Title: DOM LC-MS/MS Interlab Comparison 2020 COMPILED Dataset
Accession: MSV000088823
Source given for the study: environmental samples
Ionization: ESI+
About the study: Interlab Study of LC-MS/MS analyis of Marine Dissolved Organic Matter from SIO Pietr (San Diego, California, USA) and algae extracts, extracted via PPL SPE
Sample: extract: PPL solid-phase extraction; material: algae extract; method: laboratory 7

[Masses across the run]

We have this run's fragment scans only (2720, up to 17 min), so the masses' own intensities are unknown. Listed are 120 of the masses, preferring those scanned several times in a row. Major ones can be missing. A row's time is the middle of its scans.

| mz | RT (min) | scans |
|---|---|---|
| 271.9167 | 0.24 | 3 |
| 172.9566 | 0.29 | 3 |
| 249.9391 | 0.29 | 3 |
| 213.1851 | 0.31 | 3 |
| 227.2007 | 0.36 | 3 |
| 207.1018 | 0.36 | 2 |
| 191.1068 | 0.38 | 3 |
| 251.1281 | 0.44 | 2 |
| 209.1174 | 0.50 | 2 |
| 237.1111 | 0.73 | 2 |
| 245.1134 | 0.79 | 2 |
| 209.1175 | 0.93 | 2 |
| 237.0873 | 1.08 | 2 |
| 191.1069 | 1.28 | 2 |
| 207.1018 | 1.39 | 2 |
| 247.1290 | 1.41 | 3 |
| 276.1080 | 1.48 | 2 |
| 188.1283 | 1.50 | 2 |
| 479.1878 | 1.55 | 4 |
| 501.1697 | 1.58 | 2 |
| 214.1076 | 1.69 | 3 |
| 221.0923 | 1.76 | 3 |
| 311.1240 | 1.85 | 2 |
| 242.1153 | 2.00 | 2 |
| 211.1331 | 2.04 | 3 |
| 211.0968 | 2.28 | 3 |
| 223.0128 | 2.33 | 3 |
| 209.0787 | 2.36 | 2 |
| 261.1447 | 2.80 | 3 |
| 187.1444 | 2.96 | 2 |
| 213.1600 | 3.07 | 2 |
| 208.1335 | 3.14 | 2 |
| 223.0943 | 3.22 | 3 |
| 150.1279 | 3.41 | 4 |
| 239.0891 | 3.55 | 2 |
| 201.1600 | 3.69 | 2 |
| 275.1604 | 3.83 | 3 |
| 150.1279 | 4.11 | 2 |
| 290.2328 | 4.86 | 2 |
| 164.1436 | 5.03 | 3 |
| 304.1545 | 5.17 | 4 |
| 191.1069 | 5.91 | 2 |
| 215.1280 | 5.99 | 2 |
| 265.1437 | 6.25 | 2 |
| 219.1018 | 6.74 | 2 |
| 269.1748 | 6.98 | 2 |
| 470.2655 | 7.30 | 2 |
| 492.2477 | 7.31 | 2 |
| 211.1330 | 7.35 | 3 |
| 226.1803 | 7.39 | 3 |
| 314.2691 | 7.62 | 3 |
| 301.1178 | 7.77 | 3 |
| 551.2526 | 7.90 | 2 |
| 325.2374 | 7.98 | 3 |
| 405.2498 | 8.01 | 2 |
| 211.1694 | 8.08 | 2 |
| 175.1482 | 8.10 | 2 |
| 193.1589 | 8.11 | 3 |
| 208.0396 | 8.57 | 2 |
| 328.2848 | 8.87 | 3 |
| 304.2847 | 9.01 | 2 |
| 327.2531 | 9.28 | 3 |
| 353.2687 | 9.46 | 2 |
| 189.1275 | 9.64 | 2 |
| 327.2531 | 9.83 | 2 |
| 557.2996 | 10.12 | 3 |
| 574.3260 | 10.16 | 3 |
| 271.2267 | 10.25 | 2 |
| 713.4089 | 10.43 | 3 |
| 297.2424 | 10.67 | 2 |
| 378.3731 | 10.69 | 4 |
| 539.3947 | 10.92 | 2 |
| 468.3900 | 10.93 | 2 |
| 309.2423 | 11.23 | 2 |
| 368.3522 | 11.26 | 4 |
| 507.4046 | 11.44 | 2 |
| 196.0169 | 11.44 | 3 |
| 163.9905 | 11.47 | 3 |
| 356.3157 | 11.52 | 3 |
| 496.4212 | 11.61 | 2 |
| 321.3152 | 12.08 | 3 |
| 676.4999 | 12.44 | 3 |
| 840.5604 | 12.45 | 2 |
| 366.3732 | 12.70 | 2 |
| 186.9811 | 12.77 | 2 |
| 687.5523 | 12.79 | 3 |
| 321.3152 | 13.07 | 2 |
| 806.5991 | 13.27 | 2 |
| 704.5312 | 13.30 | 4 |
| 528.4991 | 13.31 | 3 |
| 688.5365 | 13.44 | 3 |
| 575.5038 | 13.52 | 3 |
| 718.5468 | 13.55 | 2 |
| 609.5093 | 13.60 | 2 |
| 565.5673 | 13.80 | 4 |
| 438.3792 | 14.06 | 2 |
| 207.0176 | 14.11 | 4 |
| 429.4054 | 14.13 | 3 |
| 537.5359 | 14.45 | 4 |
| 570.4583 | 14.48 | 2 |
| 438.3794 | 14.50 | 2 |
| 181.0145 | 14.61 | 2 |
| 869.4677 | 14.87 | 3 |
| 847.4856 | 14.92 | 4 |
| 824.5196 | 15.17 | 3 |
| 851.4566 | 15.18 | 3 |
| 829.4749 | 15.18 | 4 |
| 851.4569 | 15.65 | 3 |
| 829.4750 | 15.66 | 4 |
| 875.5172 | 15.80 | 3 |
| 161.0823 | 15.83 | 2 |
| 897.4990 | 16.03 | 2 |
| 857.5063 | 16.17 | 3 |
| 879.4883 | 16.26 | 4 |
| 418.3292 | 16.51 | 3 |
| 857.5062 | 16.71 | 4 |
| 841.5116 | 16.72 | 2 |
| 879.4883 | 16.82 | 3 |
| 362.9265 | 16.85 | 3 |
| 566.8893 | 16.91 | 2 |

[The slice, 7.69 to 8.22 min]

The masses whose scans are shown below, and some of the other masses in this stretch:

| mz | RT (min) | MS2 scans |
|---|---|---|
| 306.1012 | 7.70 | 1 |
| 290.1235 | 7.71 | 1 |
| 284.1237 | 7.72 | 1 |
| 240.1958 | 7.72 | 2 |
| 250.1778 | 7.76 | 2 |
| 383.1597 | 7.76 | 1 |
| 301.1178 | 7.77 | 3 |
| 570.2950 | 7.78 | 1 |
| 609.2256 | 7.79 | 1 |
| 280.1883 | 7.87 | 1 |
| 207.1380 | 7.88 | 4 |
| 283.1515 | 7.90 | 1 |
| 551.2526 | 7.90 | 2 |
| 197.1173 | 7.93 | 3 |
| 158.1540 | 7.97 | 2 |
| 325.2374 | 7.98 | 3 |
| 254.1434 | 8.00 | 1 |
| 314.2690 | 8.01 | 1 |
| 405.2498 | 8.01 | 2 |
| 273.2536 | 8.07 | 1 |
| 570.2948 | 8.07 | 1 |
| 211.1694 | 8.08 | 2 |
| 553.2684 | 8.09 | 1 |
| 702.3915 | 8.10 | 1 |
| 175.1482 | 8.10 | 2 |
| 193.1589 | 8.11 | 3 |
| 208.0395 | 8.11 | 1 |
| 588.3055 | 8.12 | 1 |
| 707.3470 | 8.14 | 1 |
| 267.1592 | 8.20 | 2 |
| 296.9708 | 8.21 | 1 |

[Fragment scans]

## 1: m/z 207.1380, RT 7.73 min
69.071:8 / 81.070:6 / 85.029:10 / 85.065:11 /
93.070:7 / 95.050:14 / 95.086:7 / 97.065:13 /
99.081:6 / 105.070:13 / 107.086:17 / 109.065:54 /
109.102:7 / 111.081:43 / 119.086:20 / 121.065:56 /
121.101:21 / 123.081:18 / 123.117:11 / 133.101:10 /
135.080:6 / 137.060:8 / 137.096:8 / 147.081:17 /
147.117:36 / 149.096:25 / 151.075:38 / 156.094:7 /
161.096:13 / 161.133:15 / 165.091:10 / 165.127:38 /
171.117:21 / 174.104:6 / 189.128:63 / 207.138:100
Ion formula C13H19O2+; adduct and structure open.
Annotated peaks:
69.071: C5H9+
81.070: C6H9+
85.029: C4H5O2+
85.065: C5H9O+
93.070: C7H9+
95.050: C6H7O+
95.086: C7H11+
97.065: C6H9O+
99.081: C6H11O+
105.070: C8H9+
107.086: C8H11+
109.065: C7H9O+ (loss of C6H10O)
109.102: C8H13+ (loss of C5H6O2)
111.081: C7H11O+ (loss of C6H8O)
119.086: C9H11+ (loss of C4H8O2)
121.065: C8H9O+ (loss of C5H10O)
121.101: C9H13+ (loss of C4H6O2)
123.081: C8H11O+ (loss of C5H8O)
123.117: C9H15+ (loss of C4H4O2)
133.101: C10H13+ (loss of C3H6O2)
135.080: C9H11O+ (loss of C4H8O)
137.060: C8H9O2+ (loss of C5H10)
137.096: C9H13O+ (loss of C4H6O)
147.081: C10H11O+ (loss of C3H8O)
147.117: C11H15+ (loss of C2H4O2)
149.096: C10H13O+ (loss of C3H6O)
151.075: C9H11O2+ (loss of C4H8)
156.094: C12H12+•
161.096: C11H13O+ (loss of C2H6O)
161.133: C12H17+ (loss of CH2O2)
165.091: C10H13O2+ (loss of C3H6)
165.127: C11H17O+ (loss of C2H2O)
171.117: C13H15+ (loss of 2 H2O)
174.104: C12H14O+•
189.128: C13H17O+ (loss of H2O)
207.138: C13H19O2+ precursor
Chance of each structure for C13H18O2 [M+H]+:
0.06 4-Oxo-b-ionone, CC(=O)C=CC1=C(C)C(=O)CCC1(C)C
0.04 CC1=CCC2(O1)C(C)=CC(=O)CC2(C)C
0.04 3,5,5-trimethyl-4-[(E)-3-oxobut-1-enyl]cyclohex-3-en-1-one, CC(=O)C=CC1=C(C)CC(=O)CC1(C)C
0.86 something else

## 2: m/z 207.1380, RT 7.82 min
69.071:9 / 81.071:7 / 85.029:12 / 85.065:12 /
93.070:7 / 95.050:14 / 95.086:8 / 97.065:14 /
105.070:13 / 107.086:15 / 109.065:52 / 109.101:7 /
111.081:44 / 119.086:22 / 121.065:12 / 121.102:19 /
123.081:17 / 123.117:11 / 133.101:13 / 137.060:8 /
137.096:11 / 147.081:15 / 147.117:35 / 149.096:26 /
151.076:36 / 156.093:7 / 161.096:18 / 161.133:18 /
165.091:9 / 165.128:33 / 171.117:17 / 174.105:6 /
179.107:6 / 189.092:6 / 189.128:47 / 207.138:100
Ion formula C13H19O2+; adduct and structure open.
Annotated peaks:
69.071: C5H9+
81.071: C6H9+
85.029: C4H5O2+
85.065: C5H9O+
93.070: C7H9+
95.050: C6H7O+
95.086: C7H11+
97.065: C6H9O+
105.070: C8H9+
107.086: C8H11+
109.065: C7H9O+ (loss of C6H10O)
109.101: C8H13+ (loss of C5H6O2)
111.081: C7H11O+ (loss of C6H8O)
119.086: C9H11+ (loss of C4H8O2)
121.065: C8H9O+ (loss of C5H10O)
121.102: C9H13+ (loss of C4H6O2)
123.081: C8H11O+ (loss of C5H8O)
123.117: C9H15+ (loss of C4H4O2)
133.101: C10H13+ (loss of C3H6O2)
137.060: C8H9O2+ (loss of C5H10)
137.096: C9H13O+ (loss of C4H6O)
147.081: C10H11O+ (loss of C3H8O)
147.117: C11H15+ (loss of C2H4O2)
149.096: C10H13O+ (loss of C3H6O)
151.076: C9H11O2+ (loss of C4H8)
156.093: C12H12+•
161.096: C11H13O+ (loss of C2H6O)
161.133: C12H17+ (loss of CH2O2)
165.091: C10H13O2+ (loss of C3H6)
165.128: C11H17O+ (loss of C2H2O)
171.117: C13H15+ (loss of 2 H2O)
174.105: C12H14O+•
179.107: C11H15O2+ (loss of C2H4)
189.128: C13H17O+ (loss of H2O)
207.138: C13H19O2+ precursor

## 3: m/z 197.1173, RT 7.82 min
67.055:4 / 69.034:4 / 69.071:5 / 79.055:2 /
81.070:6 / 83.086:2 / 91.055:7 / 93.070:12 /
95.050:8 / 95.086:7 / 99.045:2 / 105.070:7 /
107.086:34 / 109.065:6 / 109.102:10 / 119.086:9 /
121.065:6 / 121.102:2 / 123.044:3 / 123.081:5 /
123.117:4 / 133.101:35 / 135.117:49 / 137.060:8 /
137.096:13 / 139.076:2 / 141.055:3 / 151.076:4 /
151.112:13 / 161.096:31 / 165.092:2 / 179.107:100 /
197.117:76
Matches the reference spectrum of Loliolide. Formula C11H16O3, ion [M+H]+, structure CC1(C)CC(O)CC2(C)OC(=O)C=C12.
Annotated peaks:
79.055: C6H7+
81.070: C6H9+
91.055: C7H7+
93.070: C7H9+
95.050: C6H7O+
95.086: C7H11+
99.045: C5H7O2+ (loss of C6H10O)
105.070: C8H9+ (loss of C3H8O3)
107.086: C8H11+ (loss of C3H6O3)
109.065: C7H9O+ (loss of C4H8O2)
109.102: C8H13+ (loss of C3H4O3)
119.086: C9H11+ (loss of C2H6O3)
121.065: C8H9O+ (loss of C3H8O2)
123.044: C7H7O2+ (loss of C4H10O)
123.081: C8H11O+ (loss of C3H6O2)
123.117: C9H15+ (loss of C2H2O3)
133.101: C10H13+ (loss of CH2O2 + H2O)
135.117: C10H15+ (loss of CH2O3)
137.060: C8H9O2+ (loss of C3H8O)
137.096: C9H13O+ (loss of C2H4O2)
151.076: C9H11O2+ (loss of C2H6O)
151.112: C10H15O+ (loss of CH2O2)
161.096: C11H13O+ (loss of 2 H2O)
179.107: C11H15O2+ (loss of H2O)
197.117: C11H17O3+ precursor

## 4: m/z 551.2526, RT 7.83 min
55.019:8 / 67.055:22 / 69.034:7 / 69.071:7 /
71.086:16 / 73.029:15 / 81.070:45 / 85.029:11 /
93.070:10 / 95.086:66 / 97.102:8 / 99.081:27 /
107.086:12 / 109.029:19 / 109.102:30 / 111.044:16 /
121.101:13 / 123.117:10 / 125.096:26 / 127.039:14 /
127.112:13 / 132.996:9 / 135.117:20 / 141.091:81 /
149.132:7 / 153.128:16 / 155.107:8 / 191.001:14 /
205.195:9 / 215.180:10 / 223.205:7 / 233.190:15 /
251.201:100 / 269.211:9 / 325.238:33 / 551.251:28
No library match. Ranked ion formulas (unconfirmed): C25H43O11S+, score 0.13. Fragments with one fitting formula: 155.107 C9H15O2+, 153.128 C10H17O+, 149.132 C11H17+, 141.091 C8H13O2+, 135.117 C10H15+, 127.112 C8H15O+, 127.039 C6H7O3+, 125.096 C8H13O+, 123.117 C9H15+, 121.101 C9H13+, 111.044 C6H7O2+, 109.102 C8H13+, 109.029 C6H5O2+, 107.086 C8H11+, 99.081 C6H11O+, 97.102 C7H13+, 95.086 C7H11+, 93.070 C7H9+, 85.029 C4H5O2+, 81.070 C6H9+, 73.029 C3H5O2+, 71.086 C5H11+, 69.071 C5H9+, 69.034 C4H5O+, 67.055 C5H7+.

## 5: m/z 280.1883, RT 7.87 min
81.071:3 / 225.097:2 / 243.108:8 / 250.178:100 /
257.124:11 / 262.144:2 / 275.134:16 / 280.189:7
Ion C14H27NNaO3+, likely [M+Na]+ of C14H27NO3; structure open. This ion alone may not settle the call.
Annotated peaks:
250.178: C13H25NNaO2+ (loss of CH2O)
280.189: C14H27NNaO3+ precursor

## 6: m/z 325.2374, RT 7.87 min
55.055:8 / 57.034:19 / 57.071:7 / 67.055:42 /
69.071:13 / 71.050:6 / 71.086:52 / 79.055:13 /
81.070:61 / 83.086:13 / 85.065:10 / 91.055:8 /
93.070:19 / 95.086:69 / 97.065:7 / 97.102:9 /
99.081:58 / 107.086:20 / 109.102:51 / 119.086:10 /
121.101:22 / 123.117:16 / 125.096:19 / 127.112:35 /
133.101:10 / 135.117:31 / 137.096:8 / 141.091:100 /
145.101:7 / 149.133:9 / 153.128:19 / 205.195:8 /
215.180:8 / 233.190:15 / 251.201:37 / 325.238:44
Ion formula C19H33O4+; adduct and structure open.
Annotated peaks:
55.055: C4H7+
57.034: C3H5O+
57.071: C4H9+
67.055: C5H7+
69.071: C5H9+
71.050: C4H7O+
71.086: C5H11+
79.055: C6H7+
81.070: C6H9+
83.086: C6H11+
85.065: C5H9O+
91.055: C7H7+
93.070: C7H9+
95.086: C7H11+
97.065: C6H9O+
97.102: C7H13+
99.081: C6H11O+
107.086: C8H11+
109.102: C8H13+
119.086: C9H11+
121.101: C9H13+
123.117: C9H15+
125.096: C8H13O+
127.112: C8H15O+
133.101: C10H13+
135.117: C10H15+
137.096: C9H13O+
141.091: C8H13O2+
145.101: C11H13+
149.133: C11H17+
153.128: C10H17O+
205.195: C15H25+
215.180: C16H23+
233.190: C16H25O+ (loss of C3H8O3)
251.201: C16H27O2+ (loss of C3H6O2)
325.238: C19H33O4+ precursor

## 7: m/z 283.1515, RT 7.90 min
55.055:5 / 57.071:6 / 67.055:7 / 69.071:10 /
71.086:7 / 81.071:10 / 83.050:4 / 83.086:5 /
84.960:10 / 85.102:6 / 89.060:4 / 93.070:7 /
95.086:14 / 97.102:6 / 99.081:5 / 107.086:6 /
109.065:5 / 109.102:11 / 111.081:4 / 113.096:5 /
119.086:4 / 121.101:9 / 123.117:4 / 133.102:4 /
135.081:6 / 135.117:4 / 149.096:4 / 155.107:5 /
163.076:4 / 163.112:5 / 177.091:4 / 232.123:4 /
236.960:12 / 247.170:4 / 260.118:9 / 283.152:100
Best ion formula, uncertain: C13H24NaO5+. This ion alone may not settle the call.
Annotated peaks:
55.055: C4H7+
57.071: C4H9+
67.055: C5H7+
69.071: C5H9+
71.086: C5H11+
81.071: C6H9+
83.050: C5H7O+
83.086: C6H11+
85.102: C6H13+
89.060: C4H9O2+
93.070: C7H9+
95.086: C7H11+
97.102: C7H13+
99.081: C6H11O+
107.086: C8H11+
109.065: C7H9O+
109.102: C8H13+
111.081: C7H11O+
113.096: C7H13O+
119.086: C9H11+
121.101: C9H13+
123.117: C9H15+
133.102: C10H13+
135.081: C9H11O+
135.117: C10H15+
149.096: C10H13O+
155.107: C9H15O2+
163.076: C10H11O2+
163.112: C11H15O+
177.091: C11H13O2+
283.152: C13H24NaO5+ precursor

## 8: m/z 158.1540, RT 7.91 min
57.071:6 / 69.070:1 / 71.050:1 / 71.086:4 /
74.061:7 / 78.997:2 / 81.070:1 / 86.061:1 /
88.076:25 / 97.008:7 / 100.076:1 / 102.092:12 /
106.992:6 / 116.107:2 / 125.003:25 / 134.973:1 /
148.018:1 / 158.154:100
Ion C9H20NO+, likely [M+H]+ of C9H19NO; structure open.
Annotated peaks:
57.071: C4H9+
69.070: C5H9+ (loss of C4H11NO)
71.050: C4H7O+ (loss of C5H13N)
71.086: C5H11+ (loss of C4H9NO)
74.061: C3H8NO+ (loss of C6H12)
88.076: C4H10NO+ (loss of C5H10)
100.076: C5H10NO+ (loss of C4H10)
102.092: C5H12NO+ (loss of C4H8)
116.107: C6H14NO+ (loss of C3H6)
158.154: C9H20NO+ precursor
Chance of each structure for C9H19NO [M+H]+:
0.23 Nonanamide, CCCCCCCCC(N)=O
0.77 something else

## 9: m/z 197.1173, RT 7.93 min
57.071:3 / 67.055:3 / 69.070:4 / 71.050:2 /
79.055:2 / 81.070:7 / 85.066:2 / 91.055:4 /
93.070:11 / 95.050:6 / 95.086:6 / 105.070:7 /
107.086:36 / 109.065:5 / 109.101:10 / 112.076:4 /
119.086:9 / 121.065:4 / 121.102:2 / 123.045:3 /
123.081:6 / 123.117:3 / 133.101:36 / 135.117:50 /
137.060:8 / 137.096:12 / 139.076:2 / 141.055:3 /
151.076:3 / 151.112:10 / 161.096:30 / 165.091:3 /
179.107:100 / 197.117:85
Neutral formula C11H16O3 ([M+H]+); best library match Loliolide, SMILES CC1(C)CC(O)CC2(C)OC(=O)C=C12.
Annotated peaks:
79.055: C6H7+
81.070: C6H9+
91.055: C7H7+
93.070: C7H9+
95.050: C6H7O+
95.086: C7H11+
105.070: C8H9+ (loss of C3H8O3)
107.086: C8H11+ (loss of C3H6O3)
109.065: C7H9O+ (loss of C4H8O2)
109.101: C8H13+ (loss of C3H4O3)
119.086: C9H11+ (loss of C2H6O3)
121.065: C8H9O+ (loss of C3H8O2)
123.045: C7H7O2+ (loss of C4H10O)
123.081: C8H11O+ (loss of C3H6O2)
123.117: C9H15+ (loss of C2H2O3)
133.101: C10H13+ (loss of CH2O2 + H2O)
135.117: C10H15+ (loss of CH2O3)
137.060: C8H9O2+ (loss of C3H8O)
137.096: C9H13O+ (loss of C2H4O2)
151.076: C9H11O2+ (loss of C2H6O)
151.112: C10H15O+ (loss of CH2O2)
161.096: C11H13O+ (loss of 2 H2O)
179.107: C11H15O2+ (loss of H2O)
197.117: C11H17O3+ precursor

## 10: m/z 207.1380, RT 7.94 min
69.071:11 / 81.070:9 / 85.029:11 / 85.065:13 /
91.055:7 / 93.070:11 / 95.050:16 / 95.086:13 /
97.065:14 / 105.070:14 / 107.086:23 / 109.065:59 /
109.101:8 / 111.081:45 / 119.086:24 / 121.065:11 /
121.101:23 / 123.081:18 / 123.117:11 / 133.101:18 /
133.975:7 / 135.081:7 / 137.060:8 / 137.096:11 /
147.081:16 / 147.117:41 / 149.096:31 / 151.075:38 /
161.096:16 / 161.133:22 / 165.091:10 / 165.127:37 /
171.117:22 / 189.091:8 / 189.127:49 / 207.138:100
Ion formula C13H19O2+; adduct and structure open.
Annotated peaks:
69.071: C5H9+
81.070: C6H9+
85.029: C4H5O2+
85.065: C5H9O+
91.055: C7H7+
93.070: C7H9+
95.050: C6H7O+
95.086: C7H11+
97.065: C6H9O+
105.070: C8H9+
107.086: C8H11+
109.065: C7H9O+ (loss of C6H10O)
109.101: C8H13+ (loss of C5H6O2)
111.081: C7H11O+ (loss of C6H8O)
119.086: C9H11+ (loss of C4H8O2)
121.065: C8H9O+ (loss of C5H10O)
121.101: C9H13+ (loss of C4H6O2)
123.081: C8H11O+ (loss of C5H8O)
123.117: C9H15+ (loss of C4H4O2)
133.101: C10H13+ (loss of C3H6O2)
135.081: C9H11O+ (loss of C4H8O)
137.060: C8H9O2+ (loss of C5H10)
137.096: C9H13O+ (loss of C4H6O)
147.081: C10H11O+ (loss of C3H8O)
147.117: C11H15+ (loss of C2H4O2)
149.096: C10H13O+ (loss of C3H6O)
151.075: C9H11O2+ (loss of C4H8)
161.096: C11H13O+ (loss of C2H6O)
161.133: C12H17+ (loss of CH2O2)
165.091: C10H13O2+ (loss of C3H6)
165.127: C11H17O+ (loss of C2H2O)
171.117: C13H15+ (loss of 2 H2O)
189.127: C13H17O+ (loss of H2O)
207.138: C13H19O2+ precursor
Chance of each structure for C13H18O2 [M+H]+:
0.06 4-Oxo-b-ionone, CC(=O)C=CC1=C(C)C(=O)CCC1(C)C
0.04 CC1=CCC2(O1)C(C)=CC(=O)CC2(C)C
0.04 3,5,5-trimethyl-4-[(E)-3-oxobut-1-enyl]cyclohex-3-en-1-one, CC(=O)C=CC1=C(C)CC(=O)CC1(C)C
0.86 something else

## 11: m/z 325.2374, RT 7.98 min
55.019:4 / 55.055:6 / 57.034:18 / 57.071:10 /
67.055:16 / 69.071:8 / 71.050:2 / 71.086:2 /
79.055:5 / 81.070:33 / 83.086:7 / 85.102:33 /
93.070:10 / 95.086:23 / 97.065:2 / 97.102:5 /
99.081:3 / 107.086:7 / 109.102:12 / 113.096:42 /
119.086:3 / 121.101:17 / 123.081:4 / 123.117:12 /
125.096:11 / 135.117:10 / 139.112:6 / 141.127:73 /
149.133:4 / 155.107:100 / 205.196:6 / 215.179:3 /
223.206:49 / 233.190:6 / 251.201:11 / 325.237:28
Best ion formula, uncertain: C19H33O4+.
Annotated peaks:
55.019: C3H3O+
55.055: C4H7+
57.034: C3H5O+
57.071: C4H9+
67.055: C5H7+
69.071: C5H9+
79.055: C6H7+
81.070: C6H9+
83.086: C6H11+
85.102: C6H13+
93.070: C7H9+
95.086: C7H11+
97.102: C7H13+
107.086: C8H11+
109.102: C8H13+
113.096: C7H13O+
121.101: C9H13+
123.117: C9H15+
125.096: C8H13O+
135.117: C10H15+
139.112: C9H15O+
141.127: C9H17O+
155.107: C9H15O2+
205.196: C15H25+
223.206: C15H27O+
251.201: C16H27O2+ (loss of C3H6O2)
325.237: C19H33O4+ precursor

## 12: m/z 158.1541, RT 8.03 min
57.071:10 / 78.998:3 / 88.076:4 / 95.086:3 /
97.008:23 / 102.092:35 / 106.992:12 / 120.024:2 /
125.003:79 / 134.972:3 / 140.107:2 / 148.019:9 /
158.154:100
Ion C9H20NO+, likely [M+H]+ of C9H19NO; structure open.

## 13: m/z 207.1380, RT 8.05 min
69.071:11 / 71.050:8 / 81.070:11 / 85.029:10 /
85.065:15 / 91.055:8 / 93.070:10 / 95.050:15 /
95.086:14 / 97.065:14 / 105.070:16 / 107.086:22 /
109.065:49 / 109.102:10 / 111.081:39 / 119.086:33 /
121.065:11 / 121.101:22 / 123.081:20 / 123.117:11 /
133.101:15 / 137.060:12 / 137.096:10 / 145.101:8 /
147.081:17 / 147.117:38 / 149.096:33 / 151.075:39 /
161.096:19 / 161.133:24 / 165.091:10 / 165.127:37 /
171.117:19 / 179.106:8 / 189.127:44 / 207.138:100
Ion formula C13H19O2+; adduct and structure open.
Annotated peaks:
69.071: C5H9+
71.050: C4H7O+
81.070: C6H9+
85.029: C4H5O2+
85.065: C5H9O+
91.055: C7H7+
93.070: C7H9+
95.050: C6H7O+
95.086: C7H11+
97.065: C6H9O+
105.070: C8H9+
107.086: C8H11+
109.065: C7H9O+ (loss of C6H10O)
109.102: C8H13+ (loss of C5H6O2)
111.081: C7H11O+ (loss of C6H8O)
119.086: C9H11+ (loss of C4H8O2)
121.065: C8H9O+ (loss of C5H10O)
121.101: C9H13+ (loss of C4H6O2)
123.081: C8H11O+ (loss of C5H8O)
123.117: C9H15+ (loss of C4H4O2)
133.101: C10H13+ (loss of C3H6O2)
137.060: C8H9O2+ (loss of C5H10)
137.096: C9H13O+ (loss of C4H6O)
145.101: C11H13+ (loss of C2H6O2)
147.081: C10H11O+ (loss of C3H8O)
147.117: C11H15+ (loss of C2H4O2)
149.096: C10H13O+ (loss of C3H6O)
151.075: C9H11O2+ (loss of C4H8)
161.096: C11H13O+ (loss of C2H6O)
161.133: C12H17+ (loss of CH2O2)
165.091: C10H13O2+ (loss of C3H6)
165.127: C11H17O+ (loss of C2H2O)
171.117: C13H15+ (loss of 2 H2O)
179.106: C11H15O2+ (loss of C2H4)
189.127: C13H17O+ (loss of H2O)
207.138: C13H19O2+ precursor

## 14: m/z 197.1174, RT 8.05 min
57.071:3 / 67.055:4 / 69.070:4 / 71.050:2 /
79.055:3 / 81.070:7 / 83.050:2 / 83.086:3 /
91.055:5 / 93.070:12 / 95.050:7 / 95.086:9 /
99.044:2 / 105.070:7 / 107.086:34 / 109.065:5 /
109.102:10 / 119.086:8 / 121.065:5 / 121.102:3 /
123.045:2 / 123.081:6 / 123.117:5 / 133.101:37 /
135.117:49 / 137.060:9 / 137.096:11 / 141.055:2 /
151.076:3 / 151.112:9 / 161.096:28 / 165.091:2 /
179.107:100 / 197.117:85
Neutral formula C11H16O3 ([M+H]+); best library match Loliolide, SMILES CC1(C)CC(O)CC2(C)OC(=O)C=C12.
Annotated peaks:
79.055: C6H7+
81.070: C6H9+
83.050: C5H7O+
91.055: C7H7+
93.070: C7H9+
95.050: C6H7O+
95.086: C7H11+
99.044: C5H7O2+ (loss of C6H10O)
105.070: C8H9+ (loss of C3H8O3)
107.086: C8H11+ (loss of C3H6O3)
109.065: C7H9O+ (loss of C4H8O2)
109.102: C8H13+ (loss of C3H4O3)
119.086: C9H11+ (loss of C2H6O3)
121.065: C8H9O+ (loss of C3H8O2)
123.045: C7H7O2+ (loss of C4H10O)
123.081: C8H11O+ (loss of C3H6O2)
123.117: C9H15+ (loss of C2H2O3)
133.101: C10H13+ (loss of CH2O2 + H2O)
135.117: C10H15+ (loss of CH2O3)
137.060: C8H9O2+ (loss of C3H8O)
137.096: C9H13O+ (loss of C2H4O2)
151.076: C9H11O2+ (loss of C2H6O)
151.112: C10H15O+ (loss of CH2O2)
161.096: C11H13O+ (loss of 2 H2O)
179.107: C11H15O2+ (loss of H2O)
197.117: C11H17O3+ precursor

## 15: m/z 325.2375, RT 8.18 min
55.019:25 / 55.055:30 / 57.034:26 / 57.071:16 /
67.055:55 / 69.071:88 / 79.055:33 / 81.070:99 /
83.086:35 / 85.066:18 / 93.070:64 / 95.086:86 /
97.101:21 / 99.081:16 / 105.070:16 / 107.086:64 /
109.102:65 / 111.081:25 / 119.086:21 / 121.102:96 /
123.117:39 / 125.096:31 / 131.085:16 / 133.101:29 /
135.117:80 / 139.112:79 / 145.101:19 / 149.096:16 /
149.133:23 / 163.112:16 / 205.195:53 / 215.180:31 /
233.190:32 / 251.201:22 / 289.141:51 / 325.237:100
Level 3: related to the [M+H]+ ion of Sterebin A, CC(=O)C=CC1C(C)(O)C(O)C(O)C2C(C)(C)CCCC21C, with +CH2 (+14.0157 Da). (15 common, 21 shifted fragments) So [M+H]+ of C19H32O4. Suggests one more CH2 (methylated form or homolog). The link is tentative.
Annotated peaks:
55.019: C3H3O+
55.055: C4H7+
57.034: C3H5O+
57.071: C4H9+
67.055: C5H7+
69.071: C5H9+
79.055: C6H7+
81.070: C6H9+
83.086: C6H11+
85.066: C5H9O+
93.070: C7H9+
95.086: C7H11+
97.101: C7H13+
99.081: C6H11O+
105.070: C8H9+
107.086: C8H11+
109.102: C8H13+
111.081: C7H11O+
119.086: C9H11+
121.102: C9H13+
123.117: C9H15+
125.096: C8H13O+
131.085: C10H11+
133.101: C10H13+
135.117: C10H15+
139.112: C9H15O+
149.096: C10H13O+
149.133: C11H17+
163.112: C11H15O+
325.237: C19H33O4+ precursor

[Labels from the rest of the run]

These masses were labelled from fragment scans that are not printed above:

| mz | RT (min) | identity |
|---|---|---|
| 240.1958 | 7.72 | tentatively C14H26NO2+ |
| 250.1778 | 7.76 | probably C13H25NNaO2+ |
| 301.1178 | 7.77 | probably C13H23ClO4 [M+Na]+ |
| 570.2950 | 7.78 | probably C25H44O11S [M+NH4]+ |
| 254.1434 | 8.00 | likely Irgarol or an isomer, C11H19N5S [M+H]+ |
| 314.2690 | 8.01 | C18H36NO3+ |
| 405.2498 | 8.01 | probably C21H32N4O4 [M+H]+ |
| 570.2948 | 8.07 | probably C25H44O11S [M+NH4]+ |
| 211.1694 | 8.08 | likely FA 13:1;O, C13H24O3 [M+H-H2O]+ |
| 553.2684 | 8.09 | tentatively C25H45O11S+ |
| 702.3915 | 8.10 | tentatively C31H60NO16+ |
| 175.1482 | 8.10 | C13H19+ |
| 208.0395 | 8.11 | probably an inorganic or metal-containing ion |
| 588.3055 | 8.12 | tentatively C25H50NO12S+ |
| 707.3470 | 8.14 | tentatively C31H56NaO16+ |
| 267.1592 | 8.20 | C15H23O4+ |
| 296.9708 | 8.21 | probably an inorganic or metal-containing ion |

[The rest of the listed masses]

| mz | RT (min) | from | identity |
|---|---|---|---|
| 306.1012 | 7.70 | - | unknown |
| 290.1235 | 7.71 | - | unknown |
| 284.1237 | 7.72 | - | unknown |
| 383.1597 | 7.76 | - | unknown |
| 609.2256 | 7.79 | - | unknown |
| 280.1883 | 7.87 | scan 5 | probably C14H27NO3 [M+Na]+ |
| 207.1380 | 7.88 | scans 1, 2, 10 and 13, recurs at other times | C13H19O2+ (perhaps background, or a peak's tail) |
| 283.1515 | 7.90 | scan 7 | tentatively C13H24NaO5+ |
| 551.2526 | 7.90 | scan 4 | unknown |
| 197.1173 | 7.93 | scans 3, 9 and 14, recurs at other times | putatively Loliolide, C11H16O3 [M+H]+ (perhaps background, or a peak's tail) |
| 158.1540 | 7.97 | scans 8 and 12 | probably C9H19NO [M+H]+ |
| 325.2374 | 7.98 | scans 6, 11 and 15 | probably C19H32O4 [M+H]+ |
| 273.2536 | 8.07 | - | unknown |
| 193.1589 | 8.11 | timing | probably [M+H-2H2O]+ of the molecule that gives 211.1694 (likely FA 13:1;O) |

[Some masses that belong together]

- At 8.08 min, 2 masses probably come from one molecule, likely FA 13:1;O (C13H24O3): 211.1694 [M+H-H2O]+ and 193.1589 [M+H-2H2O]+.